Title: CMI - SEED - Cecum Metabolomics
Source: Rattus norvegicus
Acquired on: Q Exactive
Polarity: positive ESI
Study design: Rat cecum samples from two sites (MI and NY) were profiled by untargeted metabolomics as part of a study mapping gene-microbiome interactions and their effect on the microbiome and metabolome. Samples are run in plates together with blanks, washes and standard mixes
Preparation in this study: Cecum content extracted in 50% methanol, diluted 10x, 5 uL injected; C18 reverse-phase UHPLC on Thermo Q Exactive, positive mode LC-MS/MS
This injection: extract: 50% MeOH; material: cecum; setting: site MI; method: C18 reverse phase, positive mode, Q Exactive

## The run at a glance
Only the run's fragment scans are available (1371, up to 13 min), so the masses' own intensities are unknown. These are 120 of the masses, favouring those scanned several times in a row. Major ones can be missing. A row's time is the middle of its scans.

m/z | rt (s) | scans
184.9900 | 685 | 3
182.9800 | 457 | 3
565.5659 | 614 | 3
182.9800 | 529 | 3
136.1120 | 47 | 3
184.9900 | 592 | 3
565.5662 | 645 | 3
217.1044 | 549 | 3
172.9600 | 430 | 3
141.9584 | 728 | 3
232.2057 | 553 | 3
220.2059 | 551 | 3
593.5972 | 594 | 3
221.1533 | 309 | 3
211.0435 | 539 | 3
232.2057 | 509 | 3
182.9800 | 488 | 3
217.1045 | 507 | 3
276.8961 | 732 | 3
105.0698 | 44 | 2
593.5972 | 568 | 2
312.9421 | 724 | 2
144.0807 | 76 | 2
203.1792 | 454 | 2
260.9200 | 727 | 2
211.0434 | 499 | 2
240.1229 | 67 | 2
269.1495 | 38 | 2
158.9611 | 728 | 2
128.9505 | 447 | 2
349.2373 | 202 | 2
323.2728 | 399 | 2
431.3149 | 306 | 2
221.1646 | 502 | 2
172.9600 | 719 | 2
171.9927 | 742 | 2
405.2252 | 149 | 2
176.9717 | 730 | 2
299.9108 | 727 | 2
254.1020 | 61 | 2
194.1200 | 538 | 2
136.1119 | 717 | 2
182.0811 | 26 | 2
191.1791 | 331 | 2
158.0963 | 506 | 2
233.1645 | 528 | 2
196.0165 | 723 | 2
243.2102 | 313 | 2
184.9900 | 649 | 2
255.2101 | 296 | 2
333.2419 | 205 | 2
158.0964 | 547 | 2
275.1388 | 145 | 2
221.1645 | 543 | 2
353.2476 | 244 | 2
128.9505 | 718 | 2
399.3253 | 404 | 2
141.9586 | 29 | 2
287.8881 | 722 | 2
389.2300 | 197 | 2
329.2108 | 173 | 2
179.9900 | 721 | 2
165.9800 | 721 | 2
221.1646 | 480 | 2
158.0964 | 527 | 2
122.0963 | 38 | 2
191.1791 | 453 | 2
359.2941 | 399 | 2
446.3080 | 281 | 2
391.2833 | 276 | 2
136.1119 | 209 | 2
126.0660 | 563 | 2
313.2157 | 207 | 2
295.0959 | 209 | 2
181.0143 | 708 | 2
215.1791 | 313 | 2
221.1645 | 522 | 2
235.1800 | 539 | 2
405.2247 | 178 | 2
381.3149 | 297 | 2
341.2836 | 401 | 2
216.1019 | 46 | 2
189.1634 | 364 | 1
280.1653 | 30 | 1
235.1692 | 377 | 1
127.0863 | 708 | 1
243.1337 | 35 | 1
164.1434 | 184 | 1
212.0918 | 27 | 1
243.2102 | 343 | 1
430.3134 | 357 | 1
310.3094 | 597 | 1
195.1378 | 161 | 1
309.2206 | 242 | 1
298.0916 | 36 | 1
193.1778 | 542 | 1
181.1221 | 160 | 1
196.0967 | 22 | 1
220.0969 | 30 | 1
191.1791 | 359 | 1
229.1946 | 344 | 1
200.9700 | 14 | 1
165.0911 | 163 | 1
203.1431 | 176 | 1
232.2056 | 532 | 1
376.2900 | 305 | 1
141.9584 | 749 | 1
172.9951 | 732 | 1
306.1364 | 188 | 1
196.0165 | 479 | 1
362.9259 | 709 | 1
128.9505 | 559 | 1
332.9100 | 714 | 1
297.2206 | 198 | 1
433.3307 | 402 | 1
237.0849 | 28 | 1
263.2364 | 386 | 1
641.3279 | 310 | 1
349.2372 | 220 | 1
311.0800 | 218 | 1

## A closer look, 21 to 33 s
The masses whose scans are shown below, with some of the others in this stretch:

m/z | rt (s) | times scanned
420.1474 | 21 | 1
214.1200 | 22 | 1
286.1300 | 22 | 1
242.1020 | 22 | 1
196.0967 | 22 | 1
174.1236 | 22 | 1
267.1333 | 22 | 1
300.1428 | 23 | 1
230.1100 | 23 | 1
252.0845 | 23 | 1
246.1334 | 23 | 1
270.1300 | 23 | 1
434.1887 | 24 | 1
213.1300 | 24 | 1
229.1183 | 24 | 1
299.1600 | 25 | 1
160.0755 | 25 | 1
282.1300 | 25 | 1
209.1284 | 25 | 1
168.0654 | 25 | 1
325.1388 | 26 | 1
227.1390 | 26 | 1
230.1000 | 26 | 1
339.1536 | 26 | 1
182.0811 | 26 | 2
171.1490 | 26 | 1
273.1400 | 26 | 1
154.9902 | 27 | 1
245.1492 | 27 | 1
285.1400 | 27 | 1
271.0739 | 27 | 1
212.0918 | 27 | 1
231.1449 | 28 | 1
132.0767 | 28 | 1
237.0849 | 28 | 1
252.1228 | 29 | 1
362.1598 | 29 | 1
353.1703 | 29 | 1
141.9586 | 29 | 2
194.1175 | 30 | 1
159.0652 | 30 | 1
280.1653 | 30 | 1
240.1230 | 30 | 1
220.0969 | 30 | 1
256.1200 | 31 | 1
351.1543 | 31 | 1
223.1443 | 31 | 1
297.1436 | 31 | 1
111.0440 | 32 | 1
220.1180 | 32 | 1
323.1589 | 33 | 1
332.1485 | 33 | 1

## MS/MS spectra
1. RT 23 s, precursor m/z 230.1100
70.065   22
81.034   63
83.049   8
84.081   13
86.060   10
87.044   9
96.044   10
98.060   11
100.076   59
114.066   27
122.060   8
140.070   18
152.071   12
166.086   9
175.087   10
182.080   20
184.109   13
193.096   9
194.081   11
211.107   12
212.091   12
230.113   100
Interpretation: By mass alone: 100.076 C5H10NO+, 87.044 C4H7O2+, 86.060 C4H8NO+, 70.065 C4H8N+. No formula scored well. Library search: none.

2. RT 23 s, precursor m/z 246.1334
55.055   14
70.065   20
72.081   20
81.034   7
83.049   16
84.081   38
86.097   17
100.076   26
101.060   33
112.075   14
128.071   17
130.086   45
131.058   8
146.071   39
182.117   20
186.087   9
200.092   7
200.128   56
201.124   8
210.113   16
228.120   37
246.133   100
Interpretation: Best ion formula, uncertain: C11H20NO5+. Estimated probability 0.78.
Peak formulas, by exact mass:
  246.133 C11H20NO5+ (precursor)
  210.113 C11H16NO3+ (loss of 2 H2O)
  200.128 C10H18NO3+ (loss of CH2O2)
  200.092 C9H14NO4+ (loss of C2H6O)
  182.117 C10H16NO2+ (loss of CH2O2 + H2O)
  130.086 C6H12NO2+
  128.071 C6H10NO2+
  112.075 C6H10NO+
  101.060 C5H9O2+
  100.076 C5H10NO+
  86.097 C5H12N+
  84.081 C5H10N+
  83.049 C5H7O+
  81.034 C5H5O+
  72.081 C4H10N+
  70.065 C4H8N+
  55.055 C4H7+

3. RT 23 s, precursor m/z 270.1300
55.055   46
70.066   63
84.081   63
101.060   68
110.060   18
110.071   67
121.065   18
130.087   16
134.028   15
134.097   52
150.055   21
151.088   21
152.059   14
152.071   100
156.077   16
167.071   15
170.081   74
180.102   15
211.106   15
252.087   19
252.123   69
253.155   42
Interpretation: By mass alone: 134.097 C9H12N+, 130.087 C6H12NO2+, 101.060 C5H9O2+, 84.081 C5H10N+, 70.066 C4H8N+. No formula scored well. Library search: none.

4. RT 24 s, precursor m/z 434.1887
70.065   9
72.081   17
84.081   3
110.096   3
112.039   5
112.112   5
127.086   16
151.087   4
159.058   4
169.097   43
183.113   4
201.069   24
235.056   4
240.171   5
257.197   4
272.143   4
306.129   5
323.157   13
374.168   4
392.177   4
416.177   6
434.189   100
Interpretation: Likely formula C17H31N5O4S2 ([M+H]+, ion C17H32N5O4S2+). Estimated probability 0.87.
Peak formulas, by exact mass:
  434.189 C17H32N5O4S2+ (precursor)
  416.177 C17H30N5O3S2+ (loss of H2O)
  392.177 C15H30N5O3S2+ (loss of C2H2O)
  374.168 C15H28N5O2S2+ (loss of C2H4O2)
  323.157 C12H27N4O2S2+
  306.129 C12H24N3O2S2+
  272.143 C12H22N3O2S+
  257.197 C12H25N4O2+
  240.171 C12H22N3O2+
  183.113 C9H15N2O2+
  169.097 C8H13N2O2+
  159.058 C6H11N2OS+
  151.087 C8H11N2O+
  127.086 C6H11N2O+
  112.112 C7H14N+
  112.039 C5H6NO2+
  110.096 C7H12N+
  84.081 C5H10N+
  72.081 C4H10N+
  70.065 C4H8N+

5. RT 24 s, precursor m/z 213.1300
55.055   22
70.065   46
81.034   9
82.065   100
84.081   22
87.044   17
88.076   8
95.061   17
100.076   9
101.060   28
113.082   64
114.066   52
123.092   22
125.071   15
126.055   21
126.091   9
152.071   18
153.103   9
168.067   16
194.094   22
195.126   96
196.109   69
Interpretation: By mass alone: 81.034 C5H5O+, 55.055 C4H7+. No formula scored well. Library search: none.

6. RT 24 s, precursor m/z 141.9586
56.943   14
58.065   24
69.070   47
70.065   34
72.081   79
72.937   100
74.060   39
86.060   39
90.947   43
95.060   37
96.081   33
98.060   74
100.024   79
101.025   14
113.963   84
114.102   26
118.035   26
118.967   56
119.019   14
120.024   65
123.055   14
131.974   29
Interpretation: Probably not a sample metabolite as such: iron adduct ion, FeC3H4NO2+. A better scan would help confirm this. Estimated probability 0.94.

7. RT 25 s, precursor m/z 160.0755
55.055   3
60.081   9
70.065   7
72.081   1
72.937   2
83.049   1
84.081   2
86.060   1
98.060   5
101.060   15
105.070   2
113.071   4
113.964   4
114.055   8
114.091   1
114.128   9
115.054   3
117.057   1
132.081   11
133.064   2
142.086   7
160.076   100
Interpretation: Likely formula C10H9NO ([M+H]+, ion C10H10NO+).

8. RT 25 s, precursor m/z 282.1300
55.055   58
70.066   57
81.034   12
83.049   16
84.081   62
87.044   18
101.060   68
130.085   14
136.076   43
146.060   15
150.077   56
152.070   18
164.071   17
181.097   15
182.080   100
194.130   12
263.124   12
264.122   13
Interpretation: By mass alone: 150.077 C6H8N5+, 101.060 C5H9O2+, 87.044 C4H7O2+, 84.081 C5H10N+, 83.049 C5H7O+, 81.034 C5H5O+, 70.066 C4H8N+, 55.055 C4H7+. No formula scored well. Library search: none.

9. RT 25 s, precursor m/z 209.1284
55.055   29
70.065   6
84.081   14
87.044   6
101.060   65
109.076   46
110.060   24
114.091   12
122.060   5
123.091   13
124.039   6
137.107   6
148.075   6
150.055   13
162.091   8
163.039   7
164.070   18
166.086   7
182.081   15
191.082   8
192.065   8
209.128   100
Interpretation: Best ion formula, uncertain: C11H17N2O2+. Estimated probability 0.84.
Peak formulas, by exact mass:
  209.128 C11H17N2O2+ (precursor)
  166.086 C9H12NO2+ (loss of C2H5N)
  164.070 C9H10NO2+ (loss of C2H7N)
  162.091 C10H12NO+ (loss of CH5NO)
  150.055 C8H8NO2+ (loss of C3H9N)
  148.075 C9H10NO+ (loss of C2H7NO)
  137.107 C8H13N2+ (loss of C3H4O2)
  124.039 C6H6NO2+ (loss of C5H11N)
  123.091 C7H11N2+ (loss of C4H6O2)
  122.060 C7H8NO+ (loss of C4H9NO)
  114.091 C6H12NO+ (loss of C5H5NO)
  110.060 C6H8NO+ (loss of C5H9NO)
  109.076 C6H9N2+
  101.060 C5H9O2+
  87.044 C4H7O2+
  84.081 C5H10N+
  70.065 C4H8N+
  55.055 C4H7+

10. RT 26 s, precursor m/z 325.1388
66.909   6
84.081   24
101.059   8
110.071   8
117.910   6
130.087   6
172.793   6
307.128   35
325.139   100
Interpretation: Best ion formula, uncertain: C15H21N2O6+. A better scan would help confirm this. Estimated probability 0.72.
Peak formulas, by exact mass:
  325.139 C15H21N2O6+ (precursor)
  307.128 C15H19N2O5+ (loss of H2O)
  130.087 C6H12NO2+
  101.059 C5H9O2+
  84.081 C5H10N+

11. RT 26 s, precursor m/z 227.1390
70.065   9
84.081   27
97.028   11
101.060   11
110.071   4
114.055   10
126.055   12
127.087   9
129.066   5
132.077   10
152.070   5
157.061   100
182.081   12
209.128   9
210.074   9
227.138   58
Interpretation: Likely formula C11H18N2O3 ([M+H]+, ion C11H19N2O3+). Estimated probability 0.86.
Structure candidates for C11H18N2O3 [M+H]+, most likely first:
  pentobarbital, CCCC(C)C1(CC)C(=O)NC(=O)NC1=O 48%
  not listed 52%
Peak formulas, by exact mass:
  227.138 C11H19N2O3+ (precursor)
  209.128 C11H17N2O2+ (loss of H2O)
  182.081 C9H12NO3+ (loss of C2H7N)
  157.061 C6H9N2O3+ (loss of C5H10)
  152.070 C8H10NO2+ (loss of C3H9NO)
  129.066 C5H9N2O2+ (loss of C6H10O)
  127.087 C6H11N2O+
  126.055 C6H8NO2+
  114.055 C5H8NO2+
  101.060 C5H9O2+
  97.028 C5H5O2+
  84.081 C5H10N+
  70.065 C4H8N+

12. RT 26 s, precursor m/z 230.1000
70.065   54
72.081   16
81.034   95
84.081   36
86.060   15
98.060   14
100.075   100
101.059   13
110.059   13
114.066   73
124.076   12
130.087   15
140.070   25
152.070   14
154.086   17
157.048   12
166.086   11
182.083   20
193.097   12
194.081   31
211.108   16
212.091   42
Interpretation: By mass alone: 152.070 C8H10NO2+, 130.087 C6H12NO2+, 114.066 C4H8N3O+, 110.059 C6H8NO+, 101.059 C5H9O2+, 100.075 C5H10NO+, 86.060 C4H8NO+, 84.081 C5H10N+, 72.081 C4H10N+, 70.065 C4H8N+. No formula scored well. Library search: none.

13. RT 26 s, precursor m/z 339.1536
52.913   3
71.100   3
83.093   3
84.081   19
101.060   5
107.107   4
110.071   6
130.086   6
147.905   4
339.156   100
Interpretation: Likely formula C16H22N2O6 ([M+H]+, ion C16H23N2O6+). A better scan would help confirm this. Estimated probability 0.72.
Peak formulas, by exact mass:
  339.156 C16H23N2O6+ (precursor)
  130.086 C6H12NO2+
  101.060 C5H9O2+
  84.081 C5H10N+

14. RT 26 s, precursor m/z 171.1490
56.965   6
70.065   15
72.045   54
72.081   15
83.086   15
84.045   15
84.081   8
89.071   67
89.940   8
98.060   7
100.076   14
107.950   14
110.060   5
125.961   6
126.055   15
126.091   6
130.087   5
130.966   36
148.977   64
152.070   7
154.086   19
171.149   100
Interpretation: Tentatively 3-Cyclohexyl-1,1-dimethylurea, CN(C)C(=O)NC1CCCCC1 (C9H18N2O, [M+H]+). Estimated probability 0.57.
Structure candidates for C9H18N2O [M+H]+, most likely first:
  3-Cyclohexyl-1,1-dimethylurea, CN(C)C(=O)NC1CCCCC1 57%
  not listed 43%
Peak formulas, by exact mass:
  171.149 C9H19N2O+ (precursor)
  126.091 C7H12NO+ (loss of C2H7N)
  100.076 C5H10NO+ (loss of C4H9N)
  98.060 C5H8NO+ (loss of C4H11N)
  89.071 C3H9N2O+ (loss of C6H10)
  84.081 C5H10N+ (loss of C4H9NO)
  84.045 C4H6NO+ (loss of C5H13N)
  83.086 C6H11+ (loss of C3H8N2O)
  72.081 C4H10N+ (loss of C5H9NO)
  72.045 C3H6NO+ (loss of C6H13N)
  70.065 C4H8N+

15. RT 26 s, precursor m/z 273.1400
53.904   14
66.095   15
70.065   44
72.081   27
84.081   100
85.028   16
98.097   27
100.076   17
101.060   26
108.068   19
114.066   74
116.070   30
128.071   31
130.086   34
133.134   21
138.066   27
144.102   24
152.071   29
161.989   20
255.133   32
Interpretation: By mass alone: 152.071 C8H10NO2+, 144.102 C7H14NO2+, 128.071 C6H10NO2+, 116.070 C5H10NO2+, 100.076 C5H10NO+, 98.097 C6H12N+, 84.081 C5H10N+, 72.081 C4H10N+, 70.065 C4H8N+. No formula scored well. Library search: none.

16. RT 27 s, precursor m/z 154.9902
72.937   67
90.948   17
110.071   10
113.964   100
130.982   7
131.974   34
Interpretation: Likely inorganic or metal-containing ion. Estimated probability 0.80.

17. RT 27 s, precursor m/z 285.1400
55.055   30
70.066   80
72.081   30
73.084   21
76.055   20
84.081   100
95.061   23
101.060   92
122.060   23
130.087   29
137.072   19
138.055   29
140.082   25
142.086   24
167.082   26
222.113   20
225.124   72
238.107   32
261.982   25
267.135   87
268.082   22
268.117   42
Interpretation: By mass alone: 142.086 C7H12NO2+, 130.087 C6H12NO2+, 95.061 C5H7N2+, 84.081 C5H10N+, 72.081 C4H10N+. No formula scored well. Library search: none.

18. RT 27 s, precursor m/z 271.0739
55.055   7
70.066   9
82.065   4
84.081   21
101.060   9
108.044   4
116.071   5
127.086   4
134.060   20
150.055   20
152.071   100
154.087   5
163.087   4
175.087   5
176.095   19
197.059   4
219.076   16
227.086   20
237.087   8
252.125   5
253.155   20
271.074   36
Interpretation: Best ion formula, uncertain: C11H15N2O4S+. Estimated probability 0.72.
Structure candidates for C11H14N2O4S [M+H]+, most likely first:
  Cc1ncc(CO)c(C2NC(C(=O)O)CS2)c1O 33%
  not listed 67%
Peak formulas, by exact mass:
  271.074 C11H15N2O4S+ (precursor)
  237.087 C11H13N2O4+ (loss of H2S)
  219.076 C11H11N2O3+
  176.095 C10H12N2O+•
  175.087 C10H11N2O+ (loss of CH4O3S)
  163.087 C9H11N2O+
  154.087 C8H12NO2+
  152.071 C8H10NO2+
  150.055 C8H8NO2+
  134.060 C8H8NO+
  127.086 C6H11N2O+
  116.071 C5H10NO2+
  108.044 C6H6NO+
  101.060 C5H9O2+
  84.081 C5H10N+
  82.065 C5H8N+
  70.066 C4H8N+
  55.055 C4H7+

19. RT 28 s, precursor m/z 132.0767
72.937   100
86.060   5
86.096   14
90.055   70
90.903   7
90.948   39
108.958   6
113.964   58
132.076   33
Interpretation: Composition C4H10N3O2+; not identified further. Much of the strong signal is not assigned to this ion.

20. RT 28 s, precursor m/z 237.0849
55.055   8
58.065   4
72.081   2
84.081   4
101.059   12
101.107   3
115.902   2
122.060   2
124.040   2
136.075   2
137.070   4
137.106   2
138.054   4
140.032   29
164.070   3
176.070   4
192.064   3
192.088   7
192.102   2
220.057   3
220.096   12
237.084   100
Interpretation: Best ion formula, uncertain: C9H14N2NaO4+. Estimated probability 0.70.
Peak formulas, by exact mass:
  237.084 C9H14N2NaO4+ (precursor)
  220.057 C9H11NNaO4+ (loss of NH3)
  164.070 C9H10NO2+
  140.032 C4H7NNaO3+ (loss of C5H7NO)
  138.054 C7H8NO2+ (loss of C2H6NNaO2)
  136.075 C8H10NO+
  124.040 C6H6NO2+
  122.060 C7H8NO+
  101.107 C5H13N2+
  101.059 C5H9O2+
  84.081 C5H10N+
  72.081 C4H10N+
  58.065 C3H8N+
  55.055 C4H7+

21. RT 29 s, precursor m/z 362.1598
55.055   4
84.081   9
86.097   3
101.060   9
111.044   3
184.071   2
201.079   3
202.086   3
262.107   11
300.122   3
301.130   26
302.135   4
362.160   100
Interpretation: Candidate ion formulas, none certain: C19H24NO6+ 0.89. Under C19H24NO6+: peaks explained: 300.122 C17H18NO4+, 262.107 C14H16NO4+, 202.086 C12H12NO2+, 111.044 C6H7O2+, 101.060 C5H9O2+, 55.055 C4H7+. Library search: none.

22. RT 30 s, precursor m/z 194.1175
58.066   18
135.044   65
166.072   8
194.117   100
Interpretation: Tentatively (4-carboxyphenyl)methyl-trimethylazanium, C[N+](C)(C)Cc1ccc(C(=O)O)cc1 (C11H16NO2, [M]+). Estimated probability 0.56.
Structure candidates for C11H16NO2 [M]+, most likely first:
  (4-carboxyphenyl)methyl-trimethylazanium, C[N+](C)(C)Cc1ccc(C(=O)O)cc1 56%
  (3-carboxyphenyl)methyl-trimethylazanium, C[N+](C)(C)Cc1cccc(C(=O)O)c1 6%
  not listed 38%
Peak formulas, by exact mass:
  194.117 C11H16NO2+ (precursor)
  135.044 C8H7O2+ (loss of C3H9N)
  58.066 C3H8N+

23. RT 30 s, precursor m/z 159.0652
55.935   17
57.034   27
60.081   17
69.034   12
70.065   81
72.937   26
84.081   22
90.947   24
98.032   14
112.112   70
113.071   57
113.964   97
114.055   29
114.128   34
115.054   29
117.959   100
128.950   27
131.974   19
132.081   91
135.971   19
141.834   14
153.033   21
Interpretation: By mass alone: 114.055 C5H8NO2+, 113.071 C5H9N2O+, 69.034 C4H5O+, 57.034 C3H5O+. No formula scored well. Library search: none.

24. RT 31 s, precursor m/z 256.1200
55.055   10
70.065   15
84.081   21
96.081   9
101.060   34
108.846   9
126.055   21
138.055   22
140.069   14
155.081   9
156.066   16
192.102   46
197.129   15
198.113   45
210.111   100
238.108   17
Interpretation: By mass alone: 156.066 C7H10NO3+, 138.055 C7H8NO2+, 126.055 C6H8NO2+, 101.060 C5H9O2+, 96.081 C6H10N+, 84.081 C5H10N+, 70.065 C4H8N+, 55.055 C4H7+. No formula scored well. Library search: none.

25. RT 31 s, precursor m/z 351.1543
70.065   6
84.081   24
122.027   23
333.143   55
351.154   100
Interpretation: Best ion formula, uncertain: C17H23N2O6+. Another ion of the same compound would help confirm this. Estimated probability 0.51.
Peak formulas, by exact mass:
  351.154 C17H23N2O6+ (precursor)
  333.143 C17H21N2O5+ (loss of H2O)
  84.081 C5H10N+
  70.065 C4H8N+

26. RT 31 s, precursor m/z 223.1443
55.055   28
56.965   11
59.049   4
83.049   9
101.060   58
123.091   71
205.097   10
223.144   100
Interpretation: Best ion formula, uncertain: C12H19N2O2+. Estimated probability 0.84.
Peak formulas, by exact mass:
  223.144 C12H19N2O2+ (precursor)
  123.091 C7H11N2+
  101.060 C5H9O2+
  83.049 C5H7O+
  59.049 C3H7O+
  55.055 C4H7+

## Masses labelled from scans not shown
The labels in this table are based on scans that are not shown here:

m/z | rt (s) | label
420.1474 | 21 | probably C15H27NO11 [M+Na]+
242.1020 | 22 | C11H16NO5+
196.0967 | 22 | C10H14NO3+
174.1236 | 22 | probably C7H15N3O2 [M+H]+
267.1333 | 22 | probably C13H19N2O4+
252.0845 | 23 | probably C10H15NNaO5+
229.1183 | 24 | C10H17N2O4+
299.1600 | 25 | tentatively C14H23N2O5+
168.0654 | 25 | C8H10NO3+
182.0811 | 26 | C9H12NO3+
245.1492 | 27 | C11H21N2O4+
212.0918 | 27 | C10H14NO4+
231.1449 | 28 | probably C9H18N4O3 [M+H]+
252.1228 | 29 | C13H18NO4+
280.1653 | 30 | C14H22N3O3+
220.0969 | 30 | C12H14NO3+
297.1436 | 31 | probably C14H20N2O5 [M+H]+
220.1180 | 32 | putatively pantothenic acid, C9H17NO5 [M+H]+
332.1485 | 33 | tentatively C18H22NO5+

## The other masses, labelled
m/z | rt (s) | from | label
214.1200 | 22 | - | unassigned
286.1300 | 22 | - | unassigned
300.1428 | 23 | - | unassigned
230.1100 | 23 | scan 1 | unassigned
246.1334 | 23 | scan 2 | tentatively C11H20NO5+
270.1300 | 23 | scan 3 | unassigned
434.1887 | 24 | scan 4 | probably C17H31N5O4S2 [M+H]+
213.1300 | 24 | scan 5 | unassigned
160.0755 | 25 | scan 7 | probably C10H9NO [M+H]+
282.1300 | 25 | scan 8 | unassigned
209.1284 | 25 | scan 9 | tentatively C11H17N2O2+
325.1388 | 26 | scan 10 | tentatively C15H21N2O6+
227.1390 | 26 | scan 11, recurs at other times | probably C11H18N2O3 [M+H]+ (perhaps background, or a peak's tail)
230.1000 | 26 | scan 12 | unassigned
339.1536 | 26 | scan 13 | probably C16H22N2O6 [M+H]+
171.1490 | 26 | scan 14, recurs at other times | tentatively 3-Cyclohexyl-1,1-dimethylurea, C9H18N2O [M+H]+ (perhaps background, or a peak's tail)
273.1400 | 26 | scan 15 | unassigned
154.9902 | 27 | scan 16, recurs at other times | probably an inorganic or metal-containing ion (perhaps background, or a peak's tail)
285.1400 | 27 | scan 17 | unassigned
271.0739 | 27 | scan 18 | tentatively C11H15N2O4S+
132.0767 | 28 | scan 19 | probably C4H10N3O2+ (the spectrum may be mixed)
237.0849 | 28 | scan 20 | tentatively C9H14N2NaO4+
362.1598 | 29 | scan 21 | unassigned
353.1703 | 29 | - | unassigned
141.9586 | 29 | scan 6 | probably an iron adduct ion
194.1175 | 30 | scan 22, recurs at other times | tentatively (4-carboxyphenyl)methyl-trimethylazanium, C11H16NO2 [M]+, usually a lab contaminant (perhaps background, or a peak's tail)
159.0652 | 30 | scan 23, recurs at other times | unassigned (perhaps background, or a peak's tail)
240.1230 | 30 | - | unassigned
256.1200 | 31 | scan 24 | unassigned
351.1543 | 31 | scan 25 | tentatively C17H23N2O6+
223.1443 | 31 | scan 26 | tentatively C12H19N2O2+
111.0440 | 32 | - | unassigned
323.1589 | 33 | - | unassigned